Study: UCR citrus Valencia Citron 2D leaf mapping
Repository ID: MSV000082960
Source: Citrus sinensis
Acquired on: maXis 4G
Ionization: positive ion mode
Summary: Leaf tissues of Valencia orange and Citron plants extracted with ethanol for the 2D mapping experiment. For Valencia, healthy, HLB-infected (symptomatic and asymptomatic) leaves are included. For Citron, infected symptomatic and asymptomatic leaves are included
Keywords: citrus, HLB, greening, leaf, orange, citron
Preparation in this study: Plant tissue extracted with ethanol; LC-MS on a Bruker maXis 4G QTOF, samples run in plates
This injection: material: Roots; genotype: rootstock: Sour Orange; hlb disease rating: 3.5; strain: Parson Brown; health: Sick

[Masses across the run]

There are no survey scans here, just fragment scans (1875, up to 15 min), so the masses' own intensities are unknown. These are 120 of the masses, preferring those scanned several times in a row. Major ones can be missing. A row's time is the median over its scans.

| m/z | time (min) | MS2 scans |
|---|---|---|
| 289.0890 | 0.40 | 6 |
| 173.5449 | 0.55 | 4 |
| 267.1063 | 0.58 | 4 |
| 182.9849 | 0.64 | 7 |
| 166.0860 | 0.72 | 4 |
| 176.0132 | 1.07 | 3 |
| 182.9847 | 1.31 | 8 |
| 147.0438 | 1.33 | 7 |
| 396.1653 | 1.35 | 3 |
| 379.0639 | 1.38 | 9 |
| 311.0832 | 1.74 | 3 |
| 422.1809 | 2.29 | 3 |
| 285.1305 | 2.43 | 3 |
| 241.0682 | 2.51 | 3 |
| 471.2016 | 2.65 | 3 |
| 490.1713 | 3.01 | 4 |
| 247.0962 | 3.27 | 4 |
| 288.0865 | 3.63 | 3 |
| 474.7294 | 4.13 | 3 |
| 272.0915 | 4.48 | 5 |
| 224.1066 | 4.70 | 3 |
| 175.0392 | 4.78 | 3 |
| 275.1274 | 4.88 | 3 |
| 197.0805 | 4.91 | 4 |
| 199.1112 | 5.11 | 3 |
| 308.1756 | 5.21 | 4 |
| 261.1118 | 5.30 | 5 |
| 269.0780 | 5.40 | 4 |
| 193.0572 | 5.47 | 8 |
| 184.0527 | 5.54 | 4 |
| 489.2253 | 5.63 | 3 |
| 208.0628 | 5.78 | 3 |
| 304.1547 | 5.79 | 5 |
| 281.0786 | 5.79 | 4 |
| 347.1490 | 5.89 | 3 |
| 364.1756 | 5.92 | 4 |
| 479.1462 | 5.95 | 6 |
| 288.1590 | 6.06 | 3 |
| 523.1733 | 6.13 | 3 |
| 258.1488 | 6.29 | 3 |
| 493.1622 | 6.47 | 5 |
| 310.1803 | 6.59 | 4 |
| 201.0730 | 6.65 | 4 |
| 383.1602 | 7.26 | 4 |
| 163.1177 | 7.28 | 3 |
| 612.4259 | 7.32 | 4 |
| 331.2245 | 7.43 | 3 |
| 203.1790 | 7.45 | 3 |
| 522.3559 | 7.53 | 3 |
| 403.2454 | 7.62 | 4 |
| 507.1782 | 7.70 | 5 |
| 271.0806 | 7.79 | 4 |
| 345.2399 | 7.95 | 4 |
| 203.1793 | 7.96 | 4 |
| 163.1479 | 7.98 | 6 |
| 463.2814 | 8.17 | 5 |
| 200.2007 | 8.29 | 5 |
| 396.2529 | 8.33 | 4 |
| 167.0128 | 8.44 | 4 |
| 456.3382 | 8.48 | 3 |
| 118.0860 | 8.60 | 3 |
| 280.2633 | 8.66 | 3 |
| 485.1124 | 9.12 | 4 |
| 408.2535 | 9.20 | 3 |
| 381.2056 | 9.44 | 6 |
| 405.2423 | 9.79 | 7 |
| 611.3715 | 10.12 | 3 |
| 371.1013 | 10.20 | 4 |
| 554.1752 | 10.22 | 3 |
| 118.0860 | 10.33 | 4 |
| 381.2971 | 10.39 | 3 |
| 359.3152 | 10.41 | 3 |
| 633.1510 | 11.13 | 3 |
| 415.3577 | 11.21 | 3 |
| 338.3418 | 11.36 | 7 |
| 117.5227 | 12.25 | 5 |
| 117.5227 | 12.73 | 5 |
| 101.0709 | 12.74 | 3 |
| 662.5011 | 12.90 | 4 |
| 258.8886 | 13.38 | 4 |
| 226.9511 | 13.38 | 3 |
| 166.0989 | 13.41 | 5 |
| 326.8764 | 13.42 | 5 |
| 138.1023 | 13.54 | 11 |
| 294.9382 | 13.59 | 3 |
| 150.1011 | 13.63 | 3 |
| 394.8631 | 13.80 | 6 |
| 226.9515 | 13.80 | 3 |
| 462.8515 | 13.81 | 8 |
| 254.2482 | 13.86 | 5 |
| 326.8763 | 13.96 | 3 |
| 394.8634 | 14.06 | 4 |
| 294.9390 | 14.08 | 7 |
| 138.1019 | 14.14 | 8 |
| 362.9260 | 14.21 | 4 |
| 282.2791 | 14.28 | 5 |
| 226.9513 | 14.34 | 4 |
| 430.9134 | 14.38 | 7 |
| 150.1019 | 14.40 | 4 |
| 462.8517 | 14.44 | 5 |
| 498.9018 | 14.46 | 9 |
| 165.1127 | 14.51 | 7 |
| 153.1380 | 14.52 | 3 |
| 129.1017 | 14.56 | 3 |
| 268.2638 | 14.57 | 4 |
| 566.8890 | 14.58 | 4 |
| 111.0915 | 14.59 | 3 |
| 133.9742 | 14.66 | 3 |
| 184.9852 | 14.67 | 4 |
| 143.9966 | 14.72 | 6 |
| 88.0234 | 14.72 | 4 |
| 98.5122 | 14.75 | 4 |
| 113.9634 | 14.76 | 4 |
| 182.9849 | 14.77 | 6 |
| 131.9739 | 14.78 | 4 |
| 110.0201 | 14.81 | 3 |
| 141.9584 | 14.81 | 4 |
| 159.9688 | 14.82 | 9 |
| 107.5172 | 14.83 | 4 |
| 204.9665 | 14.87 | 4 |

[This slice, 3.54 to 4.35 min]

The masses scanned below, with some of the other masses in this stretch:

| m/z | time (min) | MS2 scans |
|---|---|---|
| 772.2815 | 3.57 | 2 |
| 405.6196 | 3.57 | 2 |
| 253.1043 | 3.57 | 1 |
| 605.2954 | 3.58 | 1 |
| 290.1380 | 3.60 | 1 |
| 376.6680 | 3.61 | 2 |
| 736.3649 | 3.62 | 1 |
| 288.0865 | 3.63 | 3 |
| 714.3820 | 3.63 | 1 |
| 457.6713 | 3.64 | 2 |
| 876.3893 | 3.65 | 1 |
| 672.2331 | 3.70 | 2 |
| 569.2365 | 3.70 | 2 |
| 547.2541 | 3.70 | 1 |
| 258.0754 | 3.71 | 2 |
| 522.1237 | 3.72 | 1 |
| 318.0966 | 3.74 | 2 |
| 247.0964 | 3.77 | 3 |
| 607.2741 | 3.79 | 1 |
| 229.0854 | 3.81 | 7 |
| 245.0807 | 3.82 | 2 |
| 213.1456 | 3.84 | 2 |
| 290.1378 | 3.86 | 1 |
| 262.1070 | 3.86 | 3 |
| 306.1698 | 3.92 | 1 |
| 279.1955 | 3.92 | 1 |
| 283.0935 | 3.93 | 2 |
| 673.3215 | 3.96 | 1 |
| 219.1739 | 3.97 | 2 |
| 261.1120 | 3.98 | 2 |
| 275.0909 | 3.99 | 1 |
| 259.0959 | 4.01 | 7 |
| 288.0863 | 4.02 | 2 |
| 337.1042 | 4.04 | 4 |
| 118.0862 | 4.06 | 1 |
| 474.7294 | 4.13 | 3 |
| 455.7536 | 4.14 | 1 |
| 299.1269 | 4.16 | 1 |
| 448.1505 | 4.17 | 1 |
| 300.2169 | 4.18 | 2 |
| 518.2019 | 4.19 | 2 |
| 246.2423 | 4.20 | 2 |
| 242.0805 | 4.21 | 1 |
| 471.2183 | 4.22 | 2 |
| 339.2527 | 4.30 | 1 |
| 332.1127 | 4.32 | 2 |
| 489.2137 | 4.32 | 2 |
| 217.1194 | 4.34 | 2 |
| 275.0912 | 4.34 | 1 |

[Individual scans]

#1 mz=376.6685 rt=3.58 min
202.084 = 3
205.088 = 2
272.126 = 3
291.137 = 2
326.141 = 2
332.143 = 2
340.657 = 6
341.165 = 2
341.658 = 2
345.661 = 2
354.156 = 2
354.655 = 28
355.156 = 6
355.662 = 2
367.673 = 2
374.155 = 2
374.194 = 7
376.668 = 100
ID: Likely inorganic or metal-containing ion. A better scan would help confirm this.

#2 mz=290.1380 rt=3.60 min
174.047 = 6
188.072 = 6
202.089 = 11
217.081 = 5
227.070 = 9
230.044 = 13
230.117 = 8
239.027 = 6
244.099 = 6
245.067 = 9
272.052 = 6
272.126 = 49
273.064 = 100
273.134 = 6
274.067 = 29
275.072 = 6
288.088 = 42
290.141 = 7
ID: C16H20NO4+; most likely C16H19NO4 as [M+H]+. No structure assigned. Some main peaks are unassigned, so the spectrum may be mixed.

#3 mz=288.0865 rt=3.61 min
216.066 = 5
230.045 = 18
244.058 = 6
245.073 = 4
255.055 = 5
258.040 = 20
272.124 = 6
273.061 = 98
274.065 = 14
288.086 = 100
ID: C15H14NO5+; most likely C15H13NO5 as [M+H]+. No structure assigned.
Fragment ions:
- 216.066: C12H10NO3+ (loss of C3H4O2)
- 230.045: C12H8NO4+ (loss of C3H6O)
- 244.058: C13H10NO4+ (loss of C2H4O)
- 258.040: C13H8NO5+ (loss of C2H6)
- 288.086: precursor

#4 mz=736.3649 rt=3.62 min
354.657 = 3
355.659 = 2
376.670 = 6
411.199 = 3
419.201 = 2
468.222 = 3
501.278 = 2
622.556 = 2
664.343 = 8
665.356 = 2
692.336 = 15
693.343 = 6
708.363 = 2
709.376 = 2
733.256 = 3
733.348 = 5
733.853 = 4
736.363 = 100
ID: C35H51N7NaO9+; most likely C35H51N7O9 as [M+Na]+. No structure assigned. Likely class: Carboxylic acids and derivatives. A better scan would help confirm this.
Fragment ions:
- 665.356: C34H50N4NaO8+ (loss of CHN3O)
- 708.363: C34H51N7NaO8+ (loss of CO)
- 736.363: precursor

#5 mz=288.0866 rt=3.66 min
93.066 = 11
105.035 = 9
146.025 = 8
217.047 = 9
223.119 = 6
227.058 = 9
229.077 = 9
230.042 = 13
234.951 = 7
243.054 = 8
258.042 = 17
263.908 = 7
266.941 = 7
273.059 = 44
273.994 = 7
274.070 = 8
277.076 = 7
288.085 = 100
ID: Best ion formula, uncertain: C15H14NO5+.

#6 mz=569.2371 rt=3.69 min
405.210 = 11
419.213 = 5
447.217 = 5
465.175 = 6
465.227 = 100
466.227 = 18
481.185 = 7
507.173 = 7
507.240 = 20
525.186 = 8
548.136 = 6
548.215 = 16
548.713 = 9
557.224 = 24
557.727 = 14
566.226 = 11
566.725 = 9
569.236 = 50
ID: Best ion formula, uncertain: C29H38NaO10+. This ion alone may not settle the call.

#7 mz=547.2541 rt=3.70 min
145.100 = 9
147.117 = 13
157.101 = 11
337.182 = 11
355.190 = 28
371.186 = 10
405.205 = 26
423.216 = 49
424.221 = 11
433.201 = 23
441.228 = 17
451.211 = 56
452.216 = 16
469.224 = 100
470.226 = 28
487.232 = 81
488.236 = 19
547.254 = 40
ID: Ion formula C29H39O10+; adduct and structure open.
Fragment ions:
- 145.100: C11H13+
- 147.117: C11H15+
- 157.101: C12H13+
- 337.182: C22H25O3+
- 355.190: C22H27O4+
- 371.186: C22H27O5+
- 405.205: C26H29O4+
- 423.216: C26H31O5+
- 433.201: C27H29O5+
- 441.228: C26H33O6+
- 451.211: C27H31O6+
- 469.224: C27H33O7+ (loss of C2H6O3)
- 487.232: C27H35O8+ (loss of C2H4O2)
- 547.254: precursor

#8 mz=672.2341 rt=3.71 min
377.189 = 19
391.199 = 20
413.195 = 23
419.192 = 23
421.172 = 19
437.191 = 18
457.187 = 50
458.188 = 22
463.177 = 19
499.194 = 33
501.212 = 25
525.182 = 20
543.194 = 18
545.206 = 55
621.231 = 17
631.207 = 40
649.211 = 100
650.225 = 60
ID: Mass differences fit C5H7NO3 to 543.194.

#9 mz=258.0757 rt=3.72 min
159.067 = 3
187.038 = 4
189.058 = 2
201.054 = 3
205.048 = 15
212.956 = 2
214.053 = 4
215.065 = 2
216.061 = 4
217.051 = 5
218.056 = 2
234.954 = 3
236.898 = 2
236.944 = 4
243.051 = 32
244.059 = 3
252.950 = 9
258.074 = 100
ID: Best ion formula, uncertain: C14H12NO4+. A better scan would help confirm this.
Fragment ions:
- 187.038: C11H7O3+ (loss of C3H5NO)
- 201.054: C12H9O3+ (loss of C2H3NO)
- 205.048: C11H9O4+ (loss of C3H3N)
- 217.051: C12H9O4+ (loss of C2H3N)
- 244.059: C13H10NO4+ (loss of CH2)
- 258.074: precursor

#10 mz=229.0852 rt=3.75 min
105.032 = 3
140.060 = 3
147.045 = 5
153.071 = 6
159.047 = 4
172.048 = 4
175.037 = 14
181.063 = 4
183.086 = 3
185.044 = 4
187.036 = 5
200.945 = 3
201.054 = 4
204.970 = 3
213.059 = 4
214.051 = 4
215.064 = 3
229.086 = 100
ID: Ion formula C14H13O3+; adduct and structure open.

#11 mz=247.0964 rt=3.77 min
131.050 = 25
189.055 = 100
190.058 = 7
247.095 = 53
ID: C14H15O4+; most likely C14H14O4 as [M+H]+. No structure assigned. A better scan would help confirm this.
Structure candidates for C14H14O4 [M+H]+, most likely first:
- Diallyl phthalate, C=CCOC(=O)c1ccccc1C(=O)OCC=C: 0.18
- 7-methoxy-8-(3-oxobutyl)chromen-2-one, COc1ccc2ccc(=O)oc2c1CCC(C)=O: 0.07
- 8-methoxy-3-methylidene-4-(2-oxopropyl)-4H-chromen-2-one, C=C1C(=O)Oc2c(OC)cccc2C1CC(C)=O: 0.03
- not listed: 0.72
Fragment ions:
- 131.050: C9H7O+
- 189.055: C11H9O3+ (loss of C3H6O)
- 247.095: precursor

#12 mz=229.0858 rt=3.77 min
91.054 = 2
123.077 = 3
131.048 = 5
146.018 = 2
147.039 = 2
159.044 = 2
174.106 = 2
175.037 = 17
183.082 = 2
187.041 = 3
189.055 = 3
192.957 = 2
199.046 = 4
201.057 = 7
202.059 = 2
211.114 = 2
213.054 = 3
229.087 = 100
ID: C14H13O3+; most likely C14H12O3 as [M+H]+. No structure assigned.

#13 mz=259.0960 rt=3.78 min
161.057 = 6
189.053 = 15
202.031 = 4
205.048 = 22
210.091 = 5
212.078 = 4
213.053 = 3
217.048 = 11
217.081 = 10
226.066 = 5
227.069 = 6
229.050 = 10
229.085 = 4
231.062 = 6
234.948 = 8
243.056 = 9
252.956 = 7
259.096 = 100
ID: Best ion formula, uncertain: C15H15O4+.
Structure candidates for C15H14O4 [M+H]+, most likely first:
- Ptaeroxylin, CC1=CCc2c(cc3oc(C)cc(=O)c3c2O)OC1: 0.14
- not listed: 0.86
Fragment ions:
- 189.053: C11H9O3+ (loss of C4H6O)
- 205.048: C11H9O4+ (loss of C4H6)
- 213.053: C13H9O3+ (loss of C2H6O)
- 217.048: C12H9O4+ (loss of C3H6)
- 227.069: C14H11O3+ (loss of CH4O)
- 229.050: C13H9O4+ (loss of C2H6)
- 229.085: C14H13O3+ (loss of CH2O)
- 259.096: precursor

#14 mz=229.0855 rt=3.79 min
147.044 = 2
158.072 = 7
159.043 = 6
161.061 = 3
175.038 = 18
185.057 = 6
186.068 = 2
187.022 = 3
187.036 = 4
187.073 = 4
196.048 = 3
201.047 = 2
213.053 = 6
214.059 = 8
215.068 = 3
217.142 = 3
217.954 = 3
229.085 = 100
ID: Ion formula C14H13O3+; adduct and structure open.

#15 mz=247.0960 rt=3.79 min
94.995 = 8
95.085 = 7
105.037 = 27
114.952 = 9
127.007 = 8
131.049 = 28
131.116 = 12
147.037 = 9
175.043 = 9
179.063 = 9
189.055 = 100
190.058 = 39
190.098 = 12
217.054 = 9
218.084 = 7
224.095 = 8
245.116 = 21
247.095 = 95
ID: Best ion formula, uncertain: C14H15O4+.
Structure candidates for C14H14O4 [M+H]+, most likely first:
- Diallyl phthalate, C=CCOC(=O)c1ccccc1C(=O)OCC=C: 0.25
- bis(prop-2-enyl) benzene-1,4-dicarboxylate, C=CCOC(=O)c1ccc(C(=O)OCC=C)cc1: 0.04
- not listed: 0.71
Fragment ions:
- 95.085: C7H11+
- 131.049: C9H7O+
- 189.055: C11H9O3+ (loss of C3H6O)
- 247.095: precursor

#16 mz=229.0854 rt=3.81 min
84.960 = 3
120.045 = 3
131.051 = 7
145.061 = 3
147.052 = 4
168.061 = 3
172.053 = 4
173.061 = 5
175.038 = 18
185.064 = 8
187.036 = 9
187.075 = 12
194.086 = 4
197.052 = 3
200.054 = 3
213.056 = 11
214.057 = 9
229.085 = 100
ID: Ion formula C14H13O3+; adduct and structure open.

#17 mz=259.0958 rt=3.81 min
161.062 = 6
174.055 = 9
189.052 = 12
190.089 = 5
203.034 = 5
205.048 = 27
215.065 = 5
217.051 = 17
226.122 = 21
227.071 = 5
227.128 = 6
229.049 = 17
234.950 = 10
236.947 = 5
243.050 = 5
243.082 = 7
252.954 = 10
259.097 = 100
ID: C15H15O4+; most likely C15H14O4 as [M+H]+. No structure assigned.

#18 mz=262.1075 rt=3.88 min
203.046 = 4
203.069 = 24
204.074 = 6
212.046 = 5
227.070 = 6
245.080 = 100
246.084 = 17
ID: Best ion formula, uncertain: C14H16NO4+. This ion alone may not settle the call.
Fragment ions:
- 203.069: C12H11O3+ (loss of C2H5NO)
- 227.070: C14H11O3+ (loss of H2O + NH3)
- 245.080: C14H13O4+ (loss of NH3)

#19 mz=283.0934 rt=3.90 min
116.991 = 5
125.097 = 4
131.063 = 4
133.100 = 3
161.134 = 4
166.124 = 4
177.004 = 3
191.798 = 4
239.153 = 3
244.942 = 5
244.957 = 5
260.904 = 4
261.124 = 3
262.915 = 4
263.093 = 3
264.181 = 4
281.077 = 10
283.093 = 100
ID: Ion formula C15H16NaO4+; adduct and structure open. This ion alone may not settle the call.

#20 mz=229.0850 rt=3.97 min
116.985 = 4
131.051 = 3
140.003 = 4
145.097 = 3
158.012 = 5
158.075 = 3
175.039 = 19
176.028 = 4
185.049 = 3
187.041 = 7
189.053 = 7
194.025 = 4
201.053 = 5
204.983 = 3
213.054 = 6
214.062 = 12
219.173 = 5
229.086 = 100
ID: Best ion formula, uncertain: C14H13O3+.

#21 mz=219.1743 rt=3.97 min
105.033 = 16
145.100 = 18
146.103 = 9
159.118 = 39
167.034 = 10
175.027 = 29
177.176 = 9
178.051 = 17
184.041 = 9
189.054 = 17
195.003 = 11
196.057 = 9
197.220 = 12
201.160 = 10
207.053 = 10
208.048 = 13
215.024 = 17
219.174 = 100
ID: Best ion formula, uncertain: C15H23O+.

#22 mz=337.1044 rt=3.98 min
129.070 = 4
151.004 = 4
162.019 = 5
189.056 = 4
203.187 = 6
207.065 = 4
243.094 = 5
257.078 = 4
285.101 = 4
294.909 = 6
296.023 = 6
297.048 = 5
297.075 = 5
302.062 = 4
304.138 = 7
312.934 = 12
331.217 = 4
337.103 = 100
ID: Best ion formula, uncertain: C18H18NaO5+. A better scan would help confirm this.

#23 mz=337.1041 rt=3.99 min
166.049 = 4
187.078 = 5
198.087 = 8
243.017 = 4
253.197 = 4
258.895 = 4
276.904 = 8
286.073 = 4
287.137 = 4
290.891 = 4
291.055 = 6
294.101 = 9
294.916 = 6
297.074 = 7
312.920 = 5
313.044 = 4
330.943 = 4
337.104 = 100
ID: Best ion formula, uncertain: C18H18NaO5+. A better scan would help confirm this.

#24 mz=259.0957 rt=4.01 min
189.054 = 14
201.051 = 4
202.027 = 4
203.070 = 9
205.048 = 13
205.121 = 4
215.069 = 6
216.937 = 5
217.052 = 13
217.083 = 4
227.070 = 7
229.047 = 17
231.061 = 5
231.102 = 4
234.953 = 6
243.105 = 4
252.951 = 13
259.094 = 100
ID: Ion formula C15H15O4+; adduct and structure open.

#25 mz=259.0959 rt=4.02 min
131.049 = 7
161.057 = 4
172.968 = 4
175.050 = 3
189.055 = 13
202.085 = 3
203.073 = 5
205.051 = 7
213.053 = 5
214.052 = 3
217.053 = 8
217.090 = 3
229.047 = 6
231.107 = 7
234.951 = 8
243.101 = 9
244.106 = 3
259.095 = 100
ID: C15H15O4+; most likely C15H14O4 as [M+H]+. No structure assigned.

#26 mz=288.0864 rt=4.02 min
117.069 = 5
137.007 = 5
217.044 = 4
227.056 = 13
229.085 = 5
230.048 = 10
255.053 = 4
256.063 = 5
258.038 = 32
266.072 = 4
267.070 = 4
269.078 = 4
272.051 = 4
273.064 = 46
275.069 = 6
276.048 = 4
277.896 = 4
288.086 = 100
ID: Best ion formula, uncertain: C15H14NO5+.
Structure candidates for C15H13NO5 [M+H]+, most likely first:
- Citrusinine II, COc1c(O)cc(O)c2c(=O)c3cccc(O)c3n(C)c12: 0.36
- Grandisine III, COc1c(O)ccc2c(=O)c3c(O)cc(O)cc3n(C)c12: 0.05
- not listed: 0.59
Fragment ions:
- 117.069: C9H9+
- 229.085: C14H13O3+ (loss of CHNO2)
- 258.038: C13H8NO5+ (loss of C2H6)
- 288.086: precursor

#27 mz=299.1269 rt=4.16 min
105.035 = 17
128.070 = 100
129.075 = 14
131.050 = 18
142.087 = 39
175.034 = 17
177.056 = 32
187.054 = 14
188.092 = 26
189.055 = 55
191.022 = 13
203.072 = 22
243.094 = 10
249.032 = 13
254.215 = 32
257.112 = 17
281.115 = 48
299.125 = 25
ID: Best ion formula, uncertain: C18H19O4+. A better scan would help confirm this. Some main peaks are unassigned, so the spectrum may be mixed.

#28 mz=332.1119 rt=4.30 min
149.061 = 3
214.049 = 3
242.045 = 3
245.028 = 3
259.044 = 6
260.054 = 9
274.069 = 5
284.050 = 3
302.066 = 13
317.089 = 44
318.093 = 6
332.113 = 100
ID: C17H18NO6+; most likely C17H17NO6 as [M+H]+. No structure assigned. Likely class: Quinolines and derivatives.
Fragment ions:
- 214.049: C12H8NO3+
- 242.045: C13H8NO4+ (loss of C4H10O2)
- 260.054: C13H10NO5+ (loss of C4H8O)
- 274.069: C14H12NO5+ (loss of C3H6O)
- 302.066: C15H12NO6+ (loss of C2H6)
- 332.113: precursor

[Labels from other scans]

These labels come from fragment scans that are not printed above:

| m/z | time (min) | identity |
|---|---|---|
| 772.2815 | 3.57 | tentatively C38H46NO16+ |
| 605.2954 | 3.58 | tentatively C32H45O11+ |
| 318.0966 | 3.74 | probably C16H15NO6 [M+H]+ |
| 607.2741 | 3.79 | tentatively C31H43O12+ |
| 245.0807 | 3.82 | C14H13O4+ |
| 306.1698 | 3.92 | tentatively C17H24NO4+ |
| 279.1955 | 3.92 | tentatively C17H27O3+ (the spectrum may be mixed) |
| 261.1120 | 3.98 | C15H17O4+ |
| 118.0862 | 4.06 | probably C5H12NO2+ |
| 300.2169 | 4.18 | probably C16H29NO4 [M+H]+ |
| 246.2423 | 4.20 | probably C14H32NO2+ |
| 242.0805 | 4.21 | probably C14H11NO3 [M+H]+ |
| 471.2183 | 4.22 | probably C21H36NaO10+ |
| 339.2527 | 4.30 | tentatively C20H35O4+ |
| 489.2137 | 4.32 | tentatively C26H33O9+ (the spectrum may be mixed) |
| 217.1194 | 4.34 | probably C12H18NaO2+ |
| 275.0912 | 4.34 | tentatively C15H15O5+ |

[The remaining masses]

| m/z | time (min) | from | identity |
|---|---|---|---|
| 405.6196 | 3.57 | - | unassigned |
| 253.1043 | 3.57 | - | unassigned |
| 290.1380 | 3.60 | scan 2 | probably C16H19NO4 [M+H]+ (the spectrum may be mixed) |
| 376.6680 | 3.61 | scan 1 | probably an inorganic or metal-containing ion |
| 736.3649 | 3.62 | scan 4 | probably C35H51N7O9 [M+Na]+ |
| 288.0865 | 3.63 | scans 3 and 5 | probably C15H13NO5 [M+H]+ |
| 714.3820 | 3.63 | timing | probably [M+H]+ of the molecule that gives 736.3649 (C35H51N7O9) |
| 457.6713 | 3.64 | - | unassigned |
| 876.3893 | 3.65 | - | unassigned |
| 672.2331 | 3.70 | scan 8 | unassigned |
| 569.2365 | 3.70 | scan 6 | tentatively C29H38NaO10+ |
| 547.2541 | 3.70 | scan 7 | C29H39O10+ |
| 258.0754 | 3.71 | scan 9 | tentatively C14H12NO4+ |
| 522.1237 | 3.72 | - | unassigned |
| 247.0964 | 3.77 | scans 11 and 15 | probably C14H14O4 [M+H]+ |
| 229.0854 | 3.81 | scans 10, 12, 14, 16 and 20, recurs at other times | probably C14H12O3 [M+H]+ (perhaps background, or a peak's tail) |
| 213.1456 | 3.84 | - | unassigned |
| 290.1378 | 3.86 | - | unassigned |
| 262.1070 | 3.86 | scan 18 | tentatively C14H16NO4+ |
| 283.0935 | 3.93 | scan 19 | probably C15H16NaO4+ |
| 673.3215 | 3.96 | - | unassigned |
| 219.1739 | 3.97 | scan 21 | tentatively C15H23O+ |
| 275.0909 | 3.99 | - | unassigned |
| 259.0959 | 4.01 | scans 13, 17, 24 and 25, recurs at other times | probably C15H14O4 [M+H]+ (perhaps background, or a peak's tail) |
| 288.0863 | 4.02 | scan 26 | tentatively C15H14NO5+ |
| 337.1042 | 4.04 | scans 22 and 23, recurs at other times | tentatively C18H18NaO5+ (perhaps background, or a peak's tail) |
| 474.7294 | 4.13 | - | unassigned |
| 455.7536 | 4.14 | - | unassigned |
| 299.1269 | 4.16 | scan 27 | tentatively C18H19O4+ (the spectrum may be mixed) |
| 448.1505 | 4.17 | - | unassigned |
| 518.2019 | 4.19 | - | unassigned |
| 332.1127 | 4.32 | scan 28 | probably C17H17NO6 [M+H]+ |

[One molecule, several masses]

- At 3.62 min, 2 masses probably come from one molecule, C35H51N7O9: 736.3649 [M+Na]+ and 714.3820 [M+H]+.